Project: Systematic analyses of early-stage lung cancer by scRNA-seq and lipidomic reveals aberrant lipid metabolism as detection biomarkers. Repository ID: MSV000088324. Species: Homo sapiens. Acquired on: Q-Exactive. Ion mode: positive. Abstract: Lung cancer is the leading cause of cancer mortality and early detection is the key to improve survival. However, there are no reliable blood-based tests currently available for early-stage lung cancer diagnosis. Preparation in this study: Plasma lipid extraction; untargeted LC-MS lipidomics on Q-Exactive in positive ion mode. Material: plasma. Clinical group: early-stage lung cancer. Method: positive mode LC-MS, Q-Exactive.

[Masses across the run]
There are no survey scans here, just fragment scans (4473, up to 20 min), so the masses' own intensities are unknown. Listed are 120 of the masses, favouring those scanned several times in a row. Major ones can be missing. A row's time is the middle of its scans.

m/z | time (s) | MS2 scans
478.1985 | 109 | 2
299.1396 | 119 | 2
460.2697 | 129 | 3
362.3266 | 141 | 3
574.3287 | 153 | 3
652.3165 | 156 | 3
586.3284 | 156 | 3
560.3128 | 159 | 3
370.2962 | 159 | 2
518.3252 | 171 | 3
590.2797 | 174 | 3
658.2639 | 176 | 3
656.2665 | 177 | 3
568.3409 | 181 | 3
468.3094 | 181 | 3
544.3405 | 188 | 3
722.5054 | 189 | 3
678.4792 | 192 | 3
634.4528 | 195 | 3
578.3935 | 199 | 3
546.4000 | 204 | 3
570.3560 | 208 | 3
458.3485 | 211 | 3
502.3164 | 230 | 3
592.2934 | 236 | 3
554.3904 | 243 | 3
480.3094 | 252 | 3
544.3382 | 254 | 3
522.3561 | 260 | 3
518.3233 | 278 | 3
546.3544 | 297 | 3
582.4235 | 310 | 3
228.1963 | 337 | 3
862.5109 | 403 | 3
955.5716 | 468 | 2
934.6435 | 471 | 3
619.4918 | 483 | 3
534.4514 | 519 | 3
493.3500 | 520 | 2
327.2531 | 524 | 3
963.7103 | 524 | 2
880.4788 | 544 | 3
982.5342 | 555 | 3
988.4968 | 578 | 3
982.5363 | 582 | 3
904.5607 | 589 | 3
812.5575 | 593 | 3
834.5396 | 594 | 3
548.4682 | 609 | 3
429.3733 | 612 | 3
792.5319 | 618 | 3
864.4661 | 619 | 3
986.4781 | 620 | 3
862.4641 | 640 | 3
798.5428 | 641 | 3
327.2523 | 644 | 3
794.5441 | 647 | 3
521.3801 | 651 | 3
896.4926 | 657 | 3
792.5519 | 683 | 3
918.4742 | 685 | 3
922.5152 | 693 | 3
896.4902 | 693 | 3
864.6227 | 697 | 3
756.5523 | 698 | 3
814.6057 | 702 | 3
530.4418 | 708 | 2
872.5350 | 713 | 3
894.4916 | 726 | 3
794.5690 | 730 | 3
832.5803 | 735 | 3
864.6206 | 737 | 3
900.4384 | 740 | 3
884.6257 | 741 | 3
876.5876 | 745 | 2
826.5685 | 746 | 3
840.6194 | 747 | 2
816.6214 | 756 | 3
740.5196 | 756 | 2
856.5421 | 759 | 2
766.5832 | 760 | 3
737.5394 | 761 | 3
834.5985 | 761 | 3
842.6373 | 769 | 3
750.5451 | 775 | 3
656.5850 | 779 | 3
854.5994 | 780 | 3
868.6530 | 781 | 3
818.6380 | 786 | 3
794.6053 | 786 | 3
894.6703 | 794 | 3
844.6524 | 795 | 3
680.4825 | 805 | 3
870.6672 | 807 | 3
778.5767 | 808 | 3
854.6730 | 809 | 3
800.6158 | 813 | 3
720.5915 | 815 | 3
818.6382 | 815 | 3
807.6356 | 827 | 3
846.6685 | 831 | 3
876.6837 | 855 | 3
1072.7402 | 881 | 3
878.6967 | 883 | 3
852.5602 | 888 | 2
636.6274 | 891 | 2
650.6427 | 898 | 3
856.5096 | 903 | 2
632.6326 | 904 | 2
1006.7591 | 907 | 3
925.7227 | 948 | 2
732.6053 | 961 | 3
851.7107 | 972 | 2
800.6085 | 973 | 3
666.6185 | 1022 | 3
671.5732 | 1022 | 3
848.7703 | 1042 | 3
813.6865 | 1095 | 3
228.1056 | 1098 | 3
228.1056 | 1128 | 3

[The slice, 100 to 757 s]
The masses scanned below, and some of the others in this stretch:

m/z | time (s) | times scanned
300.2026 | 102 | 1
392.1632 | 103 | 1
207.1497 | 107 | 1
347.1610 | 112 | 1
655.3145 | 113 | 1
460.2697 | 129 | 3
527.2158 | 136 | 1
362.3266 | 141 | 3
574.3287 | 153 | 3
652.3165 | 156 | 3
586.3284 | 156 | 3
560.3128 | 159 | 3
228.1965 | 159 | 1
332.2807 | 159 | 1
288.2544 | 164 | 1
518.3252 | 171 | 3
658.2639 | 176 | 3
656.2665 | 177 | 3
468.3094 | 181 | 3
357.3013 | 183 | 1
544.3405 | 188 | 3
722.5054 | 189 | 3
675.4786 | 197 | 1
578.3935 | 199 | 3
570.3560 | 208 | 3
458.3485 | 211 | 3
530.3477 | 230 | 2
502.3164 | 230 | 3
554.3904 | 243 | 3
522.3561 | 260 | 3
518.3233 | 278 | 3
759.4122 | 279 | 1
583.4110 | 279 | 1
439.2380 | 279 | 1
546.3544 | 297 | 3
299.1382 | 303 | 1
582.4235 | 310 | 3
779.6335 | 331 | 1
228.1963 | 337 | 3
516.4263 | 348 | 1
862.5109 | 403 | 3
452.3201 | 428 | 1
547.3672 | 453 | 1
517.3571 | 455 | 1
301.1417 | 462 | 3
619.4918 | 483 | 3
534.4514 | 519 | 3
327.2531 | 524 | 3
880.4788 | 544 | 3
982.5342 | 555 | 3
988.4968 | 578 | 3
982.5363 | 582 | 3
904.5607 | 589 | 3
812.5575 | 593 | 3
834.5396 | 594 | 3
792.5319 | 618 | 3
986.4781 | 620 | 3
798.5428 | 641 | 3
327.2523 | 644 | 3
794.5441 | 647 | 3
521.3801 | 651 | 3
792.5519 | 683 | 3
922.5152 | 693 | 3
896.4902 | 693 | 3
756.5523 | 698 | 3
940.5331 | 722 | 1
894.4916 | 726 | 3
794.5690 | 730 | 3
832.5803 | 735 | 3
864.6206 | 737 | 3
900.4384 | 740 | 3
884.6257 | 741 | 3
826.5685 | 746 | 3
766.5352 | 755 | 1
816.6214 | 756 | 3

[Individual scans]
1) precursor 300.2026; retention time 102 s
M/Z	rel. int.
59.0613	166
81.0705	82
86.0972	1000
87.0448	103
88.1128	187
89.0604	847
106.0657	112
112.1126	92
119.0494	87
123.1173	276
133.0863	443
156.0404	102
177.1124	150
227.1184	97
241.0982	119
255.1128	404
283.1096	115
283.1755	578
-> Ion formula C12H30NO7+; adduct and structure open. Likely class: Organooxygen compounds.
Peak assignments:
- 81.0705: C6H9+
- 87.0448: C4H7O2+
- 89.0604: C4H9O2+
- 119.0494: C8H7O+
- 123.1173: C9H15+
- 133.0863: C6H13O3+
- 283.1755: C12H27O7+ (loss of NH3)

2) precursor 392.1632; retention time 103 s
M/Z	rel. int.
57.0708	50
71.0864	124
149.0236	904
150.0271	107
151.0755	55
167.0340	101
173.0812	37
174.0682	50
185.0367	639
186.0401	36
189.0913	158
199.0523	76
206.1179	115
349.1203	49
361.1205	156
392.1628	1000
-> Likely formula C21H26ClNO4 ([M+H]+, ion C21H27ClNO4+). Likely class: Isoquinolines and derivatives.
Structure candidates for C21H26ClNO4 [M+H]+, most likely first:
- COc1cc(Cl)c(CC2c3cc(OC)c(OC)cc3CCN2C)cc1OC 0.15
- COc1cc2c(cc1OC)C(Cc1ccc(OC)c(OC)c1Cl)N(C)CC2 (in silico) 0.04
- not listed 0.81
Peak assignments:
- 57.0708: C4H9+
- 71.0864: C5H11+
- 149.0236: C8H5O3+
- 151.0755: C9H11O2+
- 167.0340: C8H7O4+
- 173.0812: C8H13O4+
- 174.0682: C8H13ClNO+
- 185.0367: C9H10ClO2+
- 189.0913: C12H13O2+
- 199.0523: C10H12ClO2+
- 206.1179: C12H16NO2+
- 349.1203: C19H22ClO4+ (loss of C2H5N)
- 361.1205: C20H22ClO4+ (loss of CH5N)
- 392.1628: C21H27ClNO4+ (precursor)

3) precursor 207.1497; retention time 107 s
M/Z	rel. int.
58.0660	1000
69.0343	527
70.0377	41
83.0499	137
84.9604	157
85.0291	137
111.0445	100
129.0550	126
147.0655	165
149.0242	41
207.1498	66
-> Likely formula C12H18N2O ([M+H]+, ion C12H19N2O+).
Structure candidates for C12H18N2O [M+H]+, most likely first:
- Norlidocaine, CCNCC(=O)Nc1c(C)cccc1C 0.23
- 2-amino-2',6'-butyroxylidide, CCC(N)C(=O)Nc1c(C)cccc1C 0.04
- 2-(dimethylamino)-N-(2,6-dimethylphenyl)acetamide, Cc1cccc(C)c1NC(=O)CN(C)C 0.04
- not listed 0.69
Peak assignments:
- 58.0660: C3H8N+
- 69.0343: C4H5O+
- 83.0499: C5H7O+
- 207.1498: C12H19N2O+ (precursor)

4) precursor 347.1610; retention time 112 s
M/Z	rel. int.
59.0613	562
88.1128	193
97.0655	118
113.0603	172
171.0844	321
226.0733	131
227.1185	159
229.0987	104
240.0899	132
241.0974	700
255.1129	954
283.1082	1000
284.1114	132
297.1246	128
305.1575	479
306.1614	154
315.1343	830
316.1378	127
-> Likely formula C18H22N2O5 ([M+H]+, ion C18H23N2O5+).
Peak assignments:
- 59.0613: C2H7N2+
- 88.1128: C5H14N+
- 97.0655: C6H9O+
- 113.0603: C6H9O2+
- 226.0733: C10H12NO5+
- 227.1185: C14H15N2O+
- 229.0987: C13H13N2O2+
- 240.0899: C14H12N2O2+•
- 241.0974: C14H13N2O2+
- 255.1129: C15H15N2O2+ (loss of C3H8O3)
- 283.1082: C16H15N2O3+
- 297.1246: C17H17N2O3+
- 315.1343: C17H19N2O4+ (loss of CH4O)

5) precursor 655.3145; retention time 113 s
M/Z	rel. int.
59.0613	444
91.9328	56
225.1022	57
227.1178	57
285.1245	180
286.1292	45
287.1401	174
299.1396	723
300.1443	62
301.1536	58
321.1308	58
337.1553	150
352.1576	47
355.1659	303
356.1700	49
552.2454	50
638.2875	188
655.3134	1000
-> Formula candidates: C40H44N2NaO5+ 0.64; C37H43N4O7+ 0.13. The first would be C40H44N2O5 as [M+Na]+. Under C40H44N2NaO5+: assigned product ions: 638.2875 C40H41NNaO5+, 352.1576 C21H22NO4+, 321.1308 C24H17O+, 301.1536 C15H22N2NaO3+, 59.0613 C2H7N2+.

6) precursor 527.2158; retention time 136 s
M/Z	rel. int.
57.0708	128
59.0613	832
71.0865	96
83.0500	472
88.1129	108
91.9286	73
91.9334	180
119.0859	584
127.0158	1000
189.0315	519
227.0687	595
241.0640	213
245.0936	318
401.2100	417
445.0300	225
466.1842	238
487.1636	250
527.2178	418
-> Likely formula C22H40O10P2 ([M+H]+, ion C22H41O10P2+).
Structure candidates for C22H40O10P2 [M+H]+, most likely first:
- COP(=O)(OC)OCC(CO)(CO)COP(=O)(OC)Oc1ccc(C(C)(C)C)cc1C(C)(C)C (in silico) 0.13
- COP(=O)(OC)OCC(CO)(CO)COP(=O)(OC)Oc1c(C(C)(C)C)cccc1C(C)(C)C (in silico) 0.04
- not listed 0.83
Peak assignments:
- 57.0708: C4H9+
- 71.0865: C5H11+
- 83.0500: C5H7O+
- 119.0859: C9H11+
- 127.0158: C2H8O4P+
- 189.0315: C7H10O4P+
- 227.0687: C7H16O6P+
- 241.0640: C11H14O4P+
- 245.0936: C11H18O4P+
- 401.2100: C20H34O6P+
- 527.2178: C22H41O10P2+ (precursor)

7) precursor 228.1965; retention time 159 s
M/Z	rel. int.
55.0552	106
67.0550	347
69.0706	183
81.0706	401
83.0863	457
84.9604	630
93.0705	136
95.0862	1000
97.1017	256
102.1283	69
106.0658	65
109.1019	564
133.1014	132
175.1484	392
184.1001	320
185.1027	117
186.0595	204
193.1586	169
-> Ion formula C13H26NO2+; adduct and structure open.
Peak assignments:
- 55.0552: C4H7+
- 67.0550: C5H7+
- 69.0706: C5H9+
- 81.0706: C6H9+
- 83.0863: C6H11+
- 93.0705: C7H9+
- 95.0862: C7H11+
- 97.1017: C7H13+
- 102.1283: C6H16N+
- 106.0658: C7H8N+
- 109.1019: C8H13+
- 133.1014: C10H13+
- 175.1484: C13H19+ (loss of 2 H2O + NH3)
- 193.1586: C13H21O+ (loss of H2O + NH3)

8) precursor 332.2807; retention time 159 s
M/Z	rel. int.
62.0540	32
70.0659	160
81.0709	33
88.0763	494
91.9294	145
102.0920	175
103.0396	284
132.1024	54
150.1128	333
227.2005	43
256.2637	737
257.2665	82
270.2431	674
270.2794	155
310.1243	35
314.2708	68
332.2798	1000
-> Tentative composition C18H38NO4+.
Peak assignments:
- 70.0659: C4H8N+
- 81.0709: C6H9+
- 88.0763: C4H10NO+
- 102.0920: C5H12NO+
- 103.0396: C4H7O3+
- 132.1024: C6H14NO2+
- 150.1128: C6H16NO3+
- 227.2005: C14H27O2+
- 256.2637: C16H34NO+ (loss of C2H4O3)
- 270.2431: C16H32NO2+ (loss of C2H6O2)
- 270.2794: C17H36NO+ (loss of CH2O3)
- 314.2708: C18H36NO3+ (loss of H2O)
- 332.2798: C18H38NO4+ (precursor)

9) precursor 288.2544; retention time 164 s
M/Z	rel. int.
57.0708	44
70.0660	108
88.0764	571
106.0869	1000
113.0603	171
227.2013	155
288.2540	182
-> Putatively Lauryl diethanolamide (C16H33NO3, [M+H]+): CCCCCCCCCCCC(=O)N(CCO)CCO Chain isomers are possible. Belongs to Lipids and lipid-like molecules > Fatty Acyls.
Peak assignments:
- 57.0708: C4H9+
- 70.0660: C4H8N+
- 88.0764: C4H10NO+
- 106.0869: C4H12NO2+
- 227.2013: C14H27O2+ (loss of C2H7NO)
- 288.2540: C16H34NO3+ (precursor)

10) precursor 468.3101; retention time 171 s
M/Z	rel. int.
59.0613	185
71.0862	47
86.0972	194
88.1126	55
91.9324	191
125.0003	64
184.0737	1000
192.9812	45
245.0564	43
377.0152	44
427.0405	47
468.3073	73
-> Ion formula C22H47NO7P+; adduct and structure open. Likely class: Glycerophospholipids. A better scan would help confirm this.
Peak assignments:
- 71.0862: C5H11+
- 86.0972: C5H12N+
- 88.1126: C5H14N+
- 125.0003: C2H6O4P+
- 184.0737: C5H15NO4P+
- 468.3073: C22H47NO7P+ (precursor)

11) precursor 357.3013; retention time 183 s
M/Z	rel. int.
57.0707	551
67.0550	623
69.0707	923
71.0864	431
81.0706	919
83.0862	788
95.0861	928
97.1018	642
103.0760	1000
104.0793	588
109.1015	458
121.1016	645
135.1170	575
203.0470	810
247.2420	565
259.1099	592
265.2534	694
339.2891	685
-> Ion C21H41O4+; neutral C21H40O4, RDBE 2; structure open.
Peak assignments:
- 57.0707: C4H9+
- 67.0550: C5H7+
- 69.0707: C5H9+
- 71.0864: C5H11+
- 81.0706: C6H9+
- 83.0862: C6H11+
- 95.0861: C7H11+
- 97.1018: C7H13+
- 103.0760: C5H11O2+
- 109.1015: C8H13+
- 121.1016: C9H13+
- 135.1170: C10H15+
- 247.2420: C18H31+
- 265.2534: C18H33O+ (loss of C3H8O3)
- 339.2891: C21H39O3+ (loss of H2O)

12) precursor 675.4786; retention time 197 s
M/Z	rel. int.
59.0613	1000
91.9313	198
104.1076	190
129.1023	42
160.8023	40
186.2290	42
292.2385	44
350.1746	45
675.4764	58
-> Ion formula C35H67N2O10+; adduct and structure open. This ion alone may not settle the call.
Peak assignments:
- 59.0613: C2H7N2+
- 104.1076: C5H14NO+
- 129.1023: C6H13N2O+
- 675.4764: C35H67N2O10+ (precursor)

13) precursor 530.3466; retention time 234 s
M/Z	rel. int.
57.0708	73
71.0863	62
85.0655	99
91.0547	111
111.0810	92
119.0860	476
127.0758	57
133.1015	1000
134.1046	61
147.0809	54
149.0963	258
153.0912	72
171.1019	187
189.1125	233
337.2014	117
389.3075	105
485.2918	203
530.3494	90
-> Likely formula C31H44O6 ([M+NH4]+, ion C31H48NO6+). Likely class: Benzene and substituted derivatives. A better scan would help confirm this.
Peak assignments:
- 57.0708: C4H9+
- 71.0863: C5H11+
- 85.0655: C5H9O+
- 91.0547: C7H7+
- 111.0810: C7H11O+
- 119.0860: C9H11+
- 127.0758: C7H11O2+
- 133.1015: C10H13+
- 147.0809: C10H11O+
- 149.0963: C10H13O+
- 153.0912: C9H13O2+
- 171.1019: C9H15O3+
- 189.1125: C9H17O4+
- 337.2014: C19H29O5+
- 389.3075: C25H41O3+
- 485.2918: C29H41O6+ (loss of C2H7N)
- 530.3494: C31H48NO6+ (precursor)

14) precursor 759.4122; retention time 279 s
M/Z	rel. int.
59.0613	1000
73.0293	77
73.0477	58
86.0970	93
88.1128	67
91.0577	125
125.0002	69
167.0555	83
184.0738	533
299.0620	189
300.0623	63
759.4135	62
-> Small ions: 88.1128 C5H14N+, 86.0970 C5H12N+, 73.0293 C3H5O2+, 59.0613 C2H7N2+.

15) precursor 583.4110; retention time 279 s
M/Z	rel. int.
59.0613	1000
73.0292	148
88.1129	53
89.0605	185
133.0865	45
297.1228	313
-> Small ions: 89.0605 C4H9O2+, 88.1129 C5H14N+, 73.0292 C3H5O2+, 59.0613 C2H7N2+. Commonly read as 89.0605 (polyethylene glycol unit), though other structures fit.

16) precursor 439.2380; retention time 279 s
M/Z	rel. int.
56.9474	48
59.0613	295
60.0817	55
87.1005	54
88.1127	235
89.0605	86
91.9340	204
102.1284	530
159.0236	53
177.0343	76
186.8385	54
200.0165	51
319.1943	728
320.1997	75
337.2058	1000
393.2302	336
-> Small ions: 102.1284 C6H16N+, 89.0605 C4H9O2+, 88.1127 C5H14N+, 60.0817 C3H10N+, 59.0613 C2H7N2+.

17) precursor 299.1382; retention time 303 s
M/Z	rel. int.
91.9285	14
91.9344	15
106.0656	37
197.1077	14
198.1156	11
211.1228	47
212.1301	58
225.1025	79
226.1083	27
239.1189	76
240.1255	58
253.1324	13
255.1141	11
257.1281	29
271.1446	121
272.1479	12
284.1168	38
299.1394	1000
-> Ion formula C17H19N2O3+; adduct and structure open.
Peak assignments:
- 106.0656: C7H8N+
- 197.1077: C13H13N2+
- 211.1228: C14H15N2+ (loss of C3H4O3)
- 225.1025: C14H13N2O+ (loss of C3H6O2)
- 239.1189: C15H15N2O+ (loss of C2H4O2)
- 240.1255: C15H16N2O+•
- 255.1141: C15H15N2O2+ (loss of C2H4O)
- 257.1281: C15H17N2O2+ (loss of C2H2O)
- 271.1446: C16H19N2O2+ (loss of CO)
- 284.1168: C16H16N2O3+•
- 299.1394: C17H19N2O3+ (precursor)

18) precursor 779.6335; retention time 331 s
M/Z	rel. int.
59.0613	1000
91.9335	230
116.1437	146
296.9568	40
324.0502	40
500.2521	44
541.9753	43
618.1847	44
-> Small ions: 116.1437 C7H18N+, 59.0613 C2H7N2+.

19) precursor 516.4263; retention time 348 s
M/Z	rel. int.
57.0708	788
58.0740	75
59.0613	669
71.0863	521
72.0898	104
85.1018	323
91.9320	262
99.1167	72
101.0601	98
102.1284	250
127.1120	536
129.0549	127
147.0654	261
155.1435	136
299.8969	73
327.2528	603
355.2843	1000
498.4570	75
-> Tentative composition C29H58NO6+. The call may need more than this one scan.
Peak assignments:
- 57.0708: C4H9+
- 71.0863: C5H11+
- 85.1018: C6H13+
- 99.1167: C7H15+
- 101.0601: C5H9O2+
- 127.1120: C8H15O+
- 129.0549: C6H9O3+
- 147.0654: C6H11O4+
- 155.1435: C10H19O+
- 327.2528: C19H35O4+
- 355.2843: C21H39O4+

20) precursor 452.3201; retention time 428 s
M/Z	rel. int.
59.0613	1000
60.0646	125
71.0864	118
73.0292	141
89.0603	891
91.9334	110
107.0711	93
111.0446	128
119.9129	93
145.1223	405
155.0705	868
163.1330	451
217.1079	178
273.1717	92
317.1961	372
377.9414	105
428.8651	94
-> Ion formula C22H46NO8+; adduct and structure open.
Peak assignments:
- 71.0864: C5H11+
- 73.0292: C3H5O2+
- 89.0603: C4H9O2+
- 107.0711: C4H11O3+
- 111.0446: C6H7O2+
- 145.1223: C8H17O2+
- 155.0705: C8H11O3+
- 163.1330: C8H19O3+
- 217.1079: C10H17O5+

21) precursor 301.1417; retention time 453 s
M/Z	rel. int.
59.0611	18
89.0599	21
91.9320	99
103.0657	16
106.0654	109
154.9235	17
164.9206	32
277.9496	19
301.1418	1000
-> Small ions: 106.0654 C7H8N+, 89.0599 C4H9O2+, 59.0611 C2H7N2+. Commonly read as 89.0599 (polyethylene glycol unit), though other structures fit.

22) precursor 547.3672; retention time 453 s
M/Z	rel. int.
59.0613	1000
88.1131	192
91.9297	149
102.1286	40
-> Small ions: 88.1131 C5H14N+, 59.0613 C2H7N2+.

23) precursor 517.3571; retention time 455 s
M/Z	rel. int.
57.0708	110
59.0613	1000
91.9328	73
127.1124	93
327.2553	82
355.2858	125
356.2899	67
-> Small ions: 59.0613 C2H7N2+, 57.0708 C4H9+.

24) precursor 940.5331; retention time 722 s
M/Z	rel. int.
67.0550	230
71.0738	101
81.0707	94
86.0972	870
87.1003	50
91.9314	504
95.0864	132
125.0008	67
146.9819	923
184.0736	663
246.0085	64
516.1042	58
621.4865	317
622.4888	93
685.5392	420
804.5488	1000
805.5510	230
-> Small ions: 95.0864 C7H11+, 86.0972 C5H12N+, 81.0707 C6H9+, 67.0550 C5H7+.

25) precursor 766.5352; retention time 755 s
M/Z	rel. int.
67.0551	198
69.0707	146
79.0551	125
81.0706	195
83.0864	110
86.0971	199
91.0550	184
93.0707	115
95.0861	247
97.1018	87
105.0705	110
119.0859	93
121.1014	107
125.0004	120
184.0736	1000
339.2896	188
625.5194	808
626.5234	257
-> Ion formula C41H78NNaO8P+; adduct and structure open. Likely class: Glycerophospholipids. This ion alone may not settle the call.
Peak assignments:
- 67.0551: C5H7+
- 69.0707: C5H9+
- 79.0551: C6H7+
- 81.0706: C6H9+
- 83.0864: C6H11+
- 86.0971: C5H12N+
- 91.0550: C7H7+
- 93.0707: C7H9+
- 95.0861: C7H11+
- 97.1018: C7H13+
- 105.0705: C8H9+
- 119.0859: C9H11+
- 121.1014: C9H13+
- 625.5194: C39H70NaO4+

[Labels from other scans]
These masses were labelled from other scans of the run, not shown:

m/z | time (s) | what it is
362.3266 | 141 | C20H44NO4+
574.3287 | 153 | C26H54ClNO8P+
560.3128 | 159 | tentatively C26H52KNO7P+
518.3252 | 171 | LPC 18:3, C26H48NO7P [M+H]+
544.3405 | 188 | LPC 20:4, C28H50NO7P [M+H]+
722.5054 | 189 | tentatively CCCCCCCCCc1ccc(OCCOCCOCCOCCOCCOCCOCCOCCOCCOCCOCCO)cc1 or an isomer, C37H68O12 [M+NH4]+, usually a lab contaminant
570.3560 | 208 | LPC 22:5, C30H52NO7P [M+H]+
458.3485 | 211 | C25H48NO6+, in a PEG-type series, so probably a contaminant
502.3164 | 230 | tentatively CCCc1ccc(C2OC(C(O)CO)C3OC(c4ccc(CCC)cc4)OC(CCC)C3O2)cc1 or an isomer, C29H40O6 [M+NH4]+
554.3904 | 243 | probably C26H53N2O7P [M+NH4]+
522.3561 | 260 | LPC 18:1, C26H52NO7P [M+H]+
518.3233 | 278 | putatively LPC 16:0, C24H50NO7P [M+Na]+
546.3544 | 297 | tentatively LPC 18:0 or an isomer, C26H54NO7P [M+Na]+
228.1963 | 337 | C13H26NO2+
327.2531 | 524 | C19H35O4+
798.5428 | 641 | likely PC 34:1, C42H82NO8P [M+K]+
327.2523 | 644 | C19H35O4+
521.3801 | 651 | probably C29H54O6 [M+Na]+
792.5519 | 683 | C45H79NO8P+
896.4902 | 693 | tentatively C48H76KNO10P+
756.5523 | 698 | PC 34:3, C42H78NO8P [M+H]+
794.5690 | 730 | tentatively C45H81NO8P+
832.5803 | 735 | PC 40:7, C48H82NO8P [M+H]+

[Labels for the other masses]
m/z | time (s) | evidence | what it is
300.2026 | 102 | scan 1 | C12H30NO7+
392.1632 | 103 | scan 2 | probably C21H26ClNO4 [M+H]+
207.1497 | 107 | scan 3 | probably C12H18N2O [M+H]+
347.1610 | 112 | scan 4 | probably C18H22N2O5 [M+H]+
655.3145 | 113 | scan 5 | unlabelled
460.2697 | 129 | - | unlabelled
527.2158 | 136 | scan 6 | probably C22H40O10P2 [M+H]+
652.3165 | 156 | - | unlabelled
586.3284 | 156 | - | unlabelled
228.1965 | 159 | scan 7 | C13H26NO2+
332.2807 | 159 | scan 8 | tentatively C18H38NO4+
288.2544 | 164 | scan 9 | putatively Lauryl diethanolamide or an isomer, C16H33NO3 [M+H]+, usually a lab contaminant
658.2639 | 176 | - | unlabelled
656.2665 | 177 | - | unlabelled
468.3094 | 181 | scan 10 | probably C22H47NO7P+
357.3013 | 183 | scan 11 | C21H41O4+
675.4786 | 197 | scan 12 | probably C35H67N2O10+
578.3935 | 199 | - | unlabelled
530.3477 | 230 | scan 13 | probably C31H44O6 [M+NH4]+
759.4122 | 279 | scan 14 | unlabelled
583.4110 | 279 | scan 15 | unlabelled
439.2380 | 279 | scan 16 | unlabelled
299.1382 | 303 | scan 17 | C17H19N2O3+
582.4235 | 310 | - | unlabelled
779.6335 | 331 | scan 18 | unlabelled
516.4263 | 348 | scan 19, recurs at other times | tentatively C29H58NO6+ (perhaps background, or a peak's tail)
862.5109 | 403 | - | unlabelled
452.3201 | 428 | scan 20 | C22H46NO8+
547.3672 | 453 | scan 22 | unlabelled
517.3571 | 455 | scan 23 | unlabelled
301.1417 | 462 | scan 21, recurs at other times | unlabelled (perhaps background, or a peak's tail)
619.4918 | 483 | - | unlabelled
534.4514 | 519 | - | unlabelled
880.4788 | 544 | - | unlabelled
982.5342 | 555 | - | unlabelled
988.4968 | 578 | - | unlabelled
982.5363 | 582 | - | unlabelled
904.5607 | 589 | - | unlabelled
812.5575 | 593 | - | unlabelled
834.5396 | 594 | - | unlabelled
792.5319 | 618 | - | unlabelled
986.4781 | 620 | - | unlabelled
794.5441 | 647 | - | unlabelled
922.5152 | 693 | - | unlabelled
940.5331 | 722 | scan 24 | unlabelled
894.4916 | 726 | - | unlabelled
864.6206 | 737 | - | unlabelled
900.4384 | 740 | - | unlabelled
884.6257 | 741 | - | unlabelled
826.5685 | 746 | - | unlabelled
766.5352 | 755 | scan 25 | probably C41H78NNaO8P+
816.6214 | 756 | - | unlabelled